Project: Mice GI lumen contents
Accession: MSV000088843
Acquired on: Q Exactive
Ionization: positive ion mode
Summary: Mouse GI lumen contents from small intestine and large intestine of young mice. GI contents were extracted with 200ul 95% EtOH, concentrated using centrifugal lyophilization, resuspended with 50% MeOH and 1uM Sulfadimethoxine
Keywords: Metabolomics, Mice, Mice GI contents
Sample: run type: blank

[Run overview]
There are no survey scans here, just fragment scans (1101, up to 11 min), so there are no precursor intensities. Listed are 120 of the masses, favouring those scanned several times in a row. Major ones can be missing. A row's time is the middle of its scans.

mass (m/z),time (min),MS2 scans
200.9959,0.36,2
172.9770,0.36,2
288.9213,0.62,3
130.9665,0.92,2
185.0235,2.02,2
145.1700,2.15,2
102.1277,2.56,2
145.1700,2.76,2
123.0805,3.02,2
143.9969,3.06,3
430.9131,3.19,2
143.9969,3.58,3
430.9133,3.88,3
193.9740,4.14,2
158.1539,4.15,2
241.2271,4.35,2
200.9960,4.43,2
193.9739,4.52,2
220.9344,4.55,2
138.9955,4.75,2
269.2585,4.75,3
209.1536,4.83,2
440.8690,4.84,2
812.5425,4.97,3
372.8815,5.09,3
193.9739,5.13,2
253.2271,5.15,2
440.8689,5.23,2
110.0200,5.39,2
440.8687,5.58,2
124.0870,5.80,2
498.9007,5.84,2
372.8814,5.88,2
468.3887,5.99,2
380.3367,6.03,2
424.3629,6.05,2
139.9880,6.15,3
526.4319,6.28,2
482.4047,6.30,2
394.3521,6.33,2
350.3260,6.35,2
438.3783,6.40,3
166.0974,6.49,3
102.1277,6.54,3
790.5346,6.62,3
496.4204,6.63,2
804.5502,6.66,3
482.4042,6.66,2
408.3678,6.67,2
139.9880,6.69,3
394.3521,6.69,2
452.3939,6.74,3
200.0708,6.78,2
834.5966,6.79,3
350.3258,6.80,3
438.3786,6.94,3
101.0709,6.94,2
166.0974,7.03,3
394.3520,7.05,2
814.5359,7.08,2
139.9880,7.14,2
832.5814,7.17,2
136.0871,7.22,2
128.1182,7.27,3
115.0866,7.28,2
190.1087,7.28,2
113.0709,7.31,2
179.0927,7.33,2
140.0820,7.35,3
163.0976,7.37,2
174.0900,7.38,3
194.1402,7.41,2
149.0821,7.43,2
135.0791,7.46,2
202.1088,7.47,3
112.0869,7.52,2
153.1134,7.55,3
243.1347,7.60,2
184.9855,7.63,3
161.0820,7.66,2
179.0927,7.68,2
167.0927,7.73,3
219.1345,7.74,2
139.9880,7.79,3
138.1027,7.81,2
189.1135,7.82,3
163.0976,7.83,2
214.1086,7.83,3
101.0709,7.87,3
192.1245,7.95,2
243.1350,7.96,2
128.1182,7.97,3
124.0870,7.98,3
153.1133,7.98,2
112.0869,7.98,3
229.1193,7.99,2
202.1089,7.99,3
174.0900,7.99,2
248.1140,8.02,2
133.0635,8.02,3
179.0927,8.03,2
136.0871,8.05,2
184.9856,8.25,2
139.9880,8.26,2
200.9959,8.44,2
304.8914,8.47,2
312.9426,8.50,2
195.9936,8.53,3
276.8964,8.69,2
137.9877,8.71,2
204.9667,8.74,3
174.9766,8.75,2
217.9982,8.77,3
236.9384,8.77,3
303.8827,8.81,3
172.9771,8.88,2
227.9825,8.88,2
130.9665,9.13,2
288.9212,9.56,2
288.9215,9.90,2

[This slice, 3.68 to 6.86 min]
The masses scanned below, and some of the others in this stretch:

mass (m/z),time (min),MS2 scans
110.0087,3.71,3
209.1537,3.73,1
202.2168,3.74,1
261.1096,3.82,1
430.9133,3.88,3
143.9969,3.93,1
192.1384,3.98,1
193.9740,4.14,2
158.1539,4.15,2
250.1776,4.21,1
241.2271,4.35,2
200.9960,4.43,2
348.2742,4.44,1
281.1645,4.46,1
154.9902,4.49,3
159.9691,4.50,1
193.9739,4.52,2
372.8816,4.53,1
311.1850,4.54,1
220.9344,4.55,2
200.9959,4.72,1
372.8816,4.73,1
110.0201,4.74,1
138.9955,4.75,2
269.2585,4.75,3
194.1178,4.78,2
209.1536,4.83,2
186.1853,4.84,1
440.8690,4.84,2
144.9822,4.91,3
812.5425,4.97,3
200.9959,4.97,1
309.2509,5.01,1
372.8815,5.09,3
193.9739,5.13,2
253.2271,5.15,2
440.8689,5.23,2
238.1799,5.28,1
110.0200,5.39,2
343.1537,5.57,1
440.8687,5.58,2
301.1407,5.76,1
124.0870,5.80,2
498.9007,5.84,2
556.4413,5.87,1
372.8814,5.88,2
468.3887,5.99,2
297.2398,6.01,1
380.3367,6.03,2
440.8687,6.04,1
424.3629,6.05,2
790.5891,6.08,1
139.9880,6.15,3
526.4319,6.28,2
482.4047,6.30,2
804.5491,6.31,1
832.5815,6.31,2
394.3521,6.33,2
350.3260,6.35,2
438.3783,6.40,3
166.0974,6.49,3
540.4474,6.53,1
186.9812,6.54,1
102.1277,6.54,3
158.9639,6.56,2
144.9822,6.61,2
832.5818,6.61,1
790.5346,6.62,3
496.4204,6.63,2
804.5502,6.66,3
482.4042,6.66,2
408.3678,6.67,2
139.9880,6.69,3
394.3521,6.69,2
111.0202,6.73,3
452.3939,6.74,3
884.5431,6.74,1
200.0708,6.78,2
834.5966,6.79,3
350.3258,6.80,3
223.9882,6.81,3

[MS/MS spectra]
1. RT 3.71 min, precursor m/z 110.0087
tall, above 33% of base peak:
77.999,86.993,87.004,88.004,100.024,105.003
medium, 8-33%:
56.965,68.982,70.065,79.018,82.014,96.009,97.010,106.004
Likely magnesium adduct ion: MgC3H4NO2+.

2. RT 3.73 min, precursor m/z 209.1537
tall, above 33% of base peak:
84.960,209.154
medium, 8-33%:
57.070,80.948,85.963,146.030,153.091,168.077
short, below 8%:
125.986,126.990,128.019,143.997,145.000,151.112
Composition C13H21O2+; not identified further. A better scan would help confirm this.

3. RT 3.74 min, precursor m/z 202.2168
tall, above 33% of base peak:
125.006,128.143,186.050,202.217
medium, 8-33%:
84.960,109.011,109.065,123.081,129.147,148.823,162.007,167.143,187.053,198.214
Best ion formula, uncertain: C12H28NO+. A better scan would help confirm this. Much of the strong signal is not assigned to this ion.

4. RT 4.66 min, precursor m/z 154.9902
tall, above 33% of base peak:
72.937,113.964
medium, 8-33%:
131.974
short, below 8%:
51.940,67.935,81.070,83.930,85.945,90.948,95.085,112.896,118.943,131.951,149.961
Reads as inorganic or metal-containing ion.

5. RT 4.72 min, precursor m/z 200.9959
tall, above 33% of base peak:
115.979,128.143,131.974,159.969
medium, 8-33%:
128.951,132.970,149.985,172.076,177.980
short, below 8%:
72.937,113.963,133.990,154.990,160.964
Reads as inorganic or metal-containing ion.

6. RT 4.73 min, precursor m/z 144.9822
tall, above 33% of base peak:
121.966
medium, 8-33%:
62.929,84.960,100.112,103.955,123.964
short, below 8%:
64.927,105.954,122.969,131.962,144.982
Reads as inorganic or metal-containing ion.

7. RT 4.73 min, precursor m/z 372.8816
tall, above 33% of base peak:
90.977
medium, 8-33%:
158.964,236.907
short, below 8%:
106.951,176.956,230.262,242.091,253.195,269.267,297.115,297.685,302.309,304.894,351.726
Reads as inorganic or metal-containing ion.

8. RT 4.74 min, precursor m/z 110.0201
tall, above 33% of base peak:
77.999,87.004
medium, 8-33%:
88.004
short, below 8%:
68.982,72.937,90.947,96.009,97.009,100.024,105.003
Reads as inorganic or metal-containing ion.

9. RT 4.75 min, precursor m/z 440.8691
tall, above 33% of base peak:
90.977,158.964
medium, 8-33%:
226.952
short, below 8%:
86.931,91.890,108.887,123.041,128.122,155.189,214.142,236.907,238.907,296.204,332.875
Reads as inorganic or metal-containing ion.

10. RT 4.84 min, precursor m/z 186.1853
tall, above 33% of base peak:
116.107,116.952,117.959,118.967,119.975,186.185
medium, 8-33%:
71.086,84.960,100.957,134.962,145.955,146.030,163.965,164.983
Likely formula C11H23NO ([M+H]+, ion C11H24NO+). Much of the strong signal is not assigned to this ion.

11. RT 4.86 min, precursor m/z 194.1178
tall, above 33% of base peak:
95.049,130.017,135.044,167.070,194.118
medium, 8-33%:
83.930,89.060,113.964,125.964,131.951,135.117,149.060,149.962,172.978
Best ion formula, uncertain: C11H16NO2+. Much of the strong signal is not assigned to this ion.

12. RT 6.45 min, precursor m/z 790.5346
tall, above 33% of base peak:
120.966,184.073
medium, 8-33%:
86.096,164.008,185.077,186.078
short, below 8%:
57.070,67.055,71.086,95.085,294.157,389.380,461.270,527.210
Best ion formula, uncertain: C43H78NNaO8P+.
Peaks: 57.070: C4H9+ | 67.055: C5H7+ | 71.086: C5H11+ | 86.096: C5H12N+ | 95.085: C7H11+ | 164.008: C2H8NNaO4P+

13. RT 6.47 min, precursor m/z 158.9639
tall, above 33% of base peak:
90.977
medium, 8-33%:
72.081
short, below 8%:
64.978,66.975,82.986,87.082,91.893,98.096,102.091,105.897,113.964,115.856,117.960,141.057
Reads as salt cluster ion. A better scan would help confirm this.

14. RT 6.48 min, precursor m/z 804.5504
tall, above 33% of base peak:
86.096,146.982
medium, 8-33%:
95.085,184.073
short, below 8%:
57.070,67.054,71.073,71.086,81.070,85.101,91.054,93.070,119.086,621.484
Likely formula C44H80NO8P ([M+Na]+, ion C44H80NNaO8P+). Class: Glycerophospholipids.
Peaks: 57.070: C4H9+ | 67.054: C5H7+ | 71.086: C5H11+ | 81.070: C6H9+ | 86.096: C5H12N+ | 91.054: C7H7+ | 93.070: C7H9+ | 95.085: C7H11+ | 119.086: C9H11+ | 146.982: C2H5NaO4P+

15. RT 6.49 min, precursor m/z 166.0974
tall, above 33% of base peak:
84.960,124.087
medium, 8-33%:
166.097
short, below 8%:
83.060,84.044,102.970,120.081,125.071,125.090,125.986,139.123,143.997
Likely formula C8H11N3O ([M+H]+, ion C8H12N3O+).
Peaks: 83.060: C4H7N2+ (loss of C4H5NO) | 124.087: C6H10N3+ (loss of C2H2O) | 125.071: C6H9N2O+ (loss of C2H3N) | 166.097: C8H12N3O+ precursor

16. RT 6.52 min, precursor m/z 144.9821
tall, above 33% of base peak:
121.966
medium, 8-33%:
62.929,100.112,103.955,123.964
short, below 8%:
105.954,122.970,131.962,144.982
Reads as inorganic or metal-containing ion.

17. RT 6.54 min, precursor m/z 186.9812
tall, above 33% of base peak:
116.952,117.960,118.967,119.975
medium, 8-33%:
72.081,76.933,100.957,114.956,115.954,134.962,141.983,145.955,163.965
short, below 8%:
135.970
Reads as inorganic or metal-containing ion.

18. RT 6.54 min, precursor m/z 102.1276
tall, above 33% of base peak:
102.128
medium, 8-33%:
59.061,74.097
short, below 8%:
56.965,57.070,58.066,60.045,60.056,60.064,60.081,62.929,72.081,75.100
Composition C6H16N+; not identified further. May be an in-source fragment.

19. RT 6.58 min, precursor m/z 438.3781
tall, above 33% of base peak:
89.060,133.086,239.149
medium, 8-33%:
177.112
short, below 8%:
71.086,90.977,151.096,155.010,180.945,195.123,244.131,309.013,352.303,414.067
Likely formula C23H48O6 ([M+NH4]+, ion C23H52NO6+). Class: Organooxygen compounds.
Ranked candidates for C23H48O6 [M+NH4]+: 2-[2-[2-[2-(2-tridecoxyethoxy)ethoxy]ethoxy]ethoxy]ethanol, CCCCCCCCCCCCCOCCOCCOCCOCCOCCO: 0.20 | CCCCCCCCCCCC(C)OCCOCCOCCOCCOCCO (in silico): 0.11 | other: 0.69
Peaks: 71.086: C5H11+ | 151.096: C6H15O4+ | 195.123: C8H19O5+ | 239.149: C10H23O6+

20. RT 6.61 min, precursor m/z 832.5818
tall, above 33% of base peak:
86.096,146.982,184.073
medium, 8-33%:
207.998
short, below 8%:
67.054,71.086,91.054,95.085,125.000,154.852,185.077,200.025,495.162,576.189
Best ion formula, uncertain: C46H84NNaO8P+. Class: Glycerophospholipids.
Peaks: 67.054: C5H7+ | 71.086: C5H11+ | 86.096: C5H12N+ | 91.054: C7H7+ | 95.085: C7H11+ | 146.982: C2H5NaO4P+ | 207.998: C3H8NNaO6P+

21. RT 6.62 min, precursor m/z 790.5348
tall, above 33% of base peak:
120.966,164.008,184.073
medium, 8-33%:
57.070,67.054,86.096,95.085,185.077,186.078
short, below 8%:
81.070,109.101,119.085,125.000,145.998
Best ion formula, uncertain: C43H78NNaO8P+. Class: Glycerophospholipids.
Peaks: 57.070: C4H9+ | 67.054: C5H7+ | 81.070: C6H9+ | 86.096: C5H12N+ | 95.085: C7H11+ | 109.101: C8H13+ | 119.085: C9H11+ | 145.998: C2H6NNaO3P+ | 164.008: C2H8NNaO4P+

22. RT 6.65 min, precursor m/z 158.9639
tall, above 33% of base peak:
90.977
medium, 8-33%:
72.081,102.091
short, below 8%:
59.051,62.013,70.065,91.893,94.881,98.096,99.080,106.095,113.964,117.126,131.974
Reads as salt cluster ion. A better scan would help confirm this.

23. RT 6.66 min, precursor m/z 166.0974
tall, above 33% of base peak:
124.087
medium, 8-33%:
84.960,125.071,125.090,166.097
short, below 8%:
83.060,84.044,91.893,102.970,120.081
Likely formula C8H11N3O ([M+H]+, ion C8H12N3O+).
Peaks: 124.087: C6H10N3+ (loss of C2H2O) | 125.071: C6H9N2O+ (loss of C2H3N) | 166.097: C8H12N3O+ precursor

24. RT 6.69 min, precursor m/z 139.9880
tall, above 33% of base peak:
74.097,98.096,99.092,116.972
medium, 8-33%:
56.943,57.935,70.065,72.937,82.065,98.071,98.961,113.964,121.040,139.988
Likely nickel adduct ion: NiC4H6N2+.

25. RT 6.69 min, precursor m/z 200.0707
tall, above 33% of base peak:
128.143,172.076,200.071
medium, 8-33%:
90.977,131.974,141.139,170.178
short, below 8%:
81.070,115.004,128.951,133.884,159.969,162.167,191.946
Losses from the precursor: CO to 172.076.

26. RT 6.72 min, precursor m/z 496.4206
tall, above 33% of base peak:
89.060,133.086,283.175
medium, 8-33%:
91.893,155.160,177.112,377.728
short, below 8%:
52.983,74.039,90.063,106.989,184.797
Likely formula C26H54O7 ([M+NH4]+, ion C26H58NO7+).
Peaks: 283.175: C12H27O7+

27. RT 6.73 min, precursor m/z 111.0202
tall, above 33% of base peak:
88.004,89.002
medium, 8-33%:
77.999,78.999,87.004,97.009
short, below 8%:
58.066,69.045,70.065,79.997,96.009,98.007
Not annotated.

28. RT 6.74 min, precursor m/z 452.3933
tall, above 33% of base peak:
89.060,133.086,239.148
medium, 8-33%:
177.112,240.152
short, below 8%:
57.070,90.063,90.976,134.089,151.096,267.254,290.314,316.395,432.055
[M+NH4]+ of C24H50O6; probably CCCCCCCCCCCCCCOCCOCCOCCOCCOCCO or a near isomer. Class: Organooxygen compounds.
Peaks: 57.070: C4H9+ | 151.096: C6H15O4+ | 239.148: C10H23O6+

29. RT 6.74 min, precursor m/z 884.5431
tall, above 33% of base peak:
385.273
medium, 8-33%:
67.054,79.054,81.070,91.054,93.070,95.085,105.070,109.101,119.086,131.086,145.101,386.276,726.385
Best ion formula, uncertain: C50H79NO10P+.
Peaks: 67.054: C5H7+ | 79.054: C6H7+ | 81.070: C6H9+ | 91.054: C7H7+ | 93.070: C7H9+ | 95.085: C7H11+ | 105.070: C8H9+ | 109.101: C8H13+ | 119.086: C9H11+ | 131.086: C10H11+ | 145.101: C11H13+ | 385.273: C25H37O3+

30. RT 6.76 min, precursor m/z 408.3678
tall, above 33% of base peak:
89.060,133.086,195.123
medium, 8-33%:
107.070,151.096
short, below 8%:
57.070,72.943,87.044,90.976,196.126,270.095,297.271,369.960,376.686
[M+NH4]+ of C22H46O5; a weak lead is 2-[2-[2-(2-tetradecoxyethoxy)ethoxy]ethoxy]ethanol, CCCCCCCCCCCCCCOCCOCCOCCOCCO or something close to it.
Peaks: 57.070: C4H9+ | 87.044: C4H7O2+ | 107.070: C4H11O3+ | 151.096: C6H15O4+ | 195.123: C8H19O5+

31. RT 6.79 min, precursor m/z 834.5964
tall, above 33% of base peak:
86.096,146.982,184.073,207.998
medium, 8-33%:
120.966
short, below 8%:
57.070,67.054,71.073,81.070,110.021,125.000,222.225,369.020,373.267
Likely the lipid PC 40:6 (C48H84NO8P, [M+H]+). A better scan would help confirm this.
Peaks: 57.070: C4H9+ | 67.054: C5H7+ | 81.070: C6H9+ | 86.096: C5H12N+ | 125.000: C2H6O4P+ | 184.073: C5H15NO4P+

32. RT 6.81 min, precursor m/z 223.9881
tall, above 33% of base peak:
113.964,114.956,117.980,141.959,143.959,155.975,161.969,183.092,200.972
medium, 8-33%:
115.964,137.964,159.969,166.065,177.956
Reads as inorganic or metal-containing ion.

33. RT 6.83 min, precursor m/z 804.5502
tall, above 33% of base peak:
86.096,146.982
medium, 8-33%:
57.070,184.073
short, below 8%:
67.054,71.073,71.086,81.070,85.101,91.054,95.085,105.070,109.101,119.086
Likely formula C44H80NO8P ([M+Na]+, ion C44H80NNaO8P+). Class: Glycerophospholipids.
Peaks: 57.070: C4H9+ | 67.054: C5H7+ | 71.086: C5H11+ | 81.070: C6H9+ | 85.101: C6H13+ | 86.096: C5H12N+ | 91.054: C7H7+ | 95.085: C7H11+ | 109.101: C8H13+ | 119.086: C9H11+ | 146.982: C2H5NaO4P+

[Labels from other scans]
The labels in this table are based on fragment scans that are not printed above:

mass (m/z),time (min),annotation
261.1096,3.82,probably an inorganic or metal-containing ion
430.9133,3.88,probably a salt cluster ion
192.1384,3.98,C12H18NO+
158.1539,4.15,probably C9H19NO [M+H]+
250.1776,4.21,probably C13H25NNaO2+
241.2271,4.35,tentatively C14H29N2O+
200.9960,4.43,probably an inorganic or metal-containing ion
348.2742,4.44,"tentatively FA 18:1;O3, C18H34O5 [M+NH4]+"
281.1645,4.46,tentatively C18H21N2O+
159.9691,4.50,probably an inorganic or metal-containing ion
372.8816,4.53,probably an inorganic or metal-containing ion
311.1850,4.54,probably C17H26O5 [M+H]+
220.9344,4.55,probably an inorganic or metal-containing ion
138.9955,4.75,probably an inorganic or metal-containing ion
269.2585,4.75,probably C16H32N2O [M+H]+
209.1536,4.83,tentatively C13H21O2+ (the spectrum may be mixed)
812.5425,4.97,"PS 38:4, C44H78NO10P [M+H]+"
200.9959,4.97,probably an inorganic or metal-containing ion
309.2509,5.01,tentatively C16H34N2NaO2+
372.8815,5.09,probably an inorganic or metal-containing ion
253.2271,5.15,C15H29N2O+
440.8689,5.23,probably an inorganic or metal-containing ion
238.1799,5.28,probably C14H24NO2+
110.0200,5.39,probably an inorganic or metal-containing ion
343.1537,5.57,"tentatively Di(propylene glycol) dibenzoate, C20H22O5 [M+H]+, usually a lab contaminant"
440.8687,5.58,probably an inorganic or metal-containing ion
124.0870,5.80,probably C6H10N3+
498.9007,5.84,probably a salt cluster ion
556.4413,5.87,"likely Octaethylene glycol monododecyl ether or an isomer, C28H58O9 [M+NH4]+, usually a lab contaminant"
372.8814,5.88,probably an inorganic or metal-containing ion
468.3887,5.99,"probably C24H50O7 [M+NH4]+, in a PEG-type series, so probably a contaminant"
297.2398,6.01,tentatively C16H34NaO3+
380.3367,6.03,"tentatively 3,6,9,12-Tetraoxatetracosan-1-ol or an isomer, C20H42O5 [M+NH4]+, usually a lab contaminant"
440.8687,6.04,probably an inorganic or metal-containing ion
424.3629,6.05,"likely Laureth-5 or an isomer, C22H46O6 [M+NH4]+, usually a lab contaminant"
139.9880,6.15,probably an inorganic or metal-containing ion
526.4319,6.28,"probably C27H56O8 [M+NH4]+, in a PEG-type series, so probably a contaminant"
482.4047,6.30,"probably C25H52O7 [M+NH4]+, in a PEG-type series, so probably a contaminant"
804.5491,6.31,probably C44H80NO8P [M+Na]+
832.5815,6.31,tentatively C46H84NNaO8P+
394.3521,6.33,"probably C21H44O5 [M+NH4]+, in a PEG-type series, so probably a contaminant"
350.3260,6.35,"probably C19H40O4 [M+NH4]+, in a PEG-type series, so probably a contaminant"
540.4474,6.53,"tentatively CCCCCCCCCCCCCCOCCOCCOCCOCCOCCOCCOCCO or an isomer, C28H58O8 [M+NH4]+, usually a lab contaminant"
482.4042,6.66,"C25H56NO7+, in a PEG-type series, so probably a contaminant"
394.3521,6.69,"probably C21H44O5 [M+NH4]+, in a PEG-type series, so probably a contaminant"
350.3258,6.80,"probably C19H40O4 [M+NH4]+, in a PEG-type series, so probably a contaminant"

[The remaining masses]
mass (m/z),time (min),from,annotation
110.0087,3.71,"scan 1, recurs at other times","probably a magnesium adduct ion (perhaps background, or a peak's tail)"
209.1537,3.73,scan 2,probably C13H21O2+
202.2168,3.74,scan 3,tentatively C12H28NO+ (the spectrum may be mixed)
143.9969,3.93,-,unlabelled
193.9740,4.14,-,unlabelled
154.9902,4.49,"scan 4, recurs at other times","probably an inorganic or metal-containing ion (perhaps background, or a peak's tail)"
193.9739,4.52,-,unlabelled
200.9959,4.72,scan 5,probably an inorganic or metal-containing ion
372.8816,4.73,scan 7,probably an inorganic or metal-containing ion
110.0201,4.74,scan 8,probably an inorganic or metal-containing ion
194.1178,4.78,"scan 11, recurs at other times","tentatively C11H16NO2+ (the spectrum may be mixed) (perhaps background, or a peak's tail)"
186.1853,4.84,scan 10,probably C11H23NO [M+H]+ (the spectrum may be mixed)
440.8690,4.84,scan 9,probably an inorganic or metal-containing ion
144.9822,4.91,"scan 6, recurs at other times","probably an inorganic or metal-containing ion (perhaps background, or a peak's tail)"
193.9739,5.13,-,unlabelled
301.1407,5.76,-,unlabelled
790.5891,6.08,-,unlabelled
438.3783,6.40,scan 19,"probably C23H48O6 [M+NH4]+, in a PEG-type series, so probably a contaminant"
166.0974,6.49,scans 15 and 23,probably C8H11N3O [M+H]+
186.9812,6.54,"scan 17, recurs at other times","probably an inorganic or metal-containing ion (perhaps background, or a peak's tail)"
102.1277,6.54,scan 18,probably C6H16N+
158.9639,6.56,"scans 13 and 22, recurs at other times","probably a salt cluster ion (perhaps background, or a peak's tail)"
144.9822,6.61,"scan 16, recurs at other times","probably an inorganic or metal-containing ion (perhaps background, or a peak's tail)"
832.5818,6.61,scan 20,tentatively C46H84NNaO8P+
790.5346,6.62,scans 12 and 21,tentatively C43H78NNaO8P+
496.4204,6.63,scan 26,"probably C26H54O7 [M+NH4]+, in a PEG-type series, so probably a contaminant"
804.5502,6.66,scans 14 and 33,probably C44H80NO8P [M+Na]+
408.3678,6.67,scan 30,"tentatively 2-[2-[2-(2-tetradecoxyethoxy)ethoxy]ethoxy]ethanol or an isomer, C22H46O5 [M+NH4]+, usually a lab contaminant"
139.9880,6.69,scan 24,probably a nickel adduct ion
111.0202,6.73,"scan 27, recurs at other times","unlabelled (perhaps background, or a peak's tail)"
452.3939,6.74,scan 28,"likely CCCCCCCCCCCCCCOCCOCCOCCOCCOCCO or an isomer, C24H50O6 [M+NH4]+, usually a lab contaminant"
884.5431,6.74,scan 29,tentatively C50H79NO10P+
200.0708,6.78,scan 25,unlabelled
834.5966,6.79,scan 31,"likely PC 40:6, C48H84NO8P [M+H]+"
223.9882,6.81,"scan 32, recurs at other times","probably an inorganic or metal-containing ion (perhaps background, or a peak's tail)"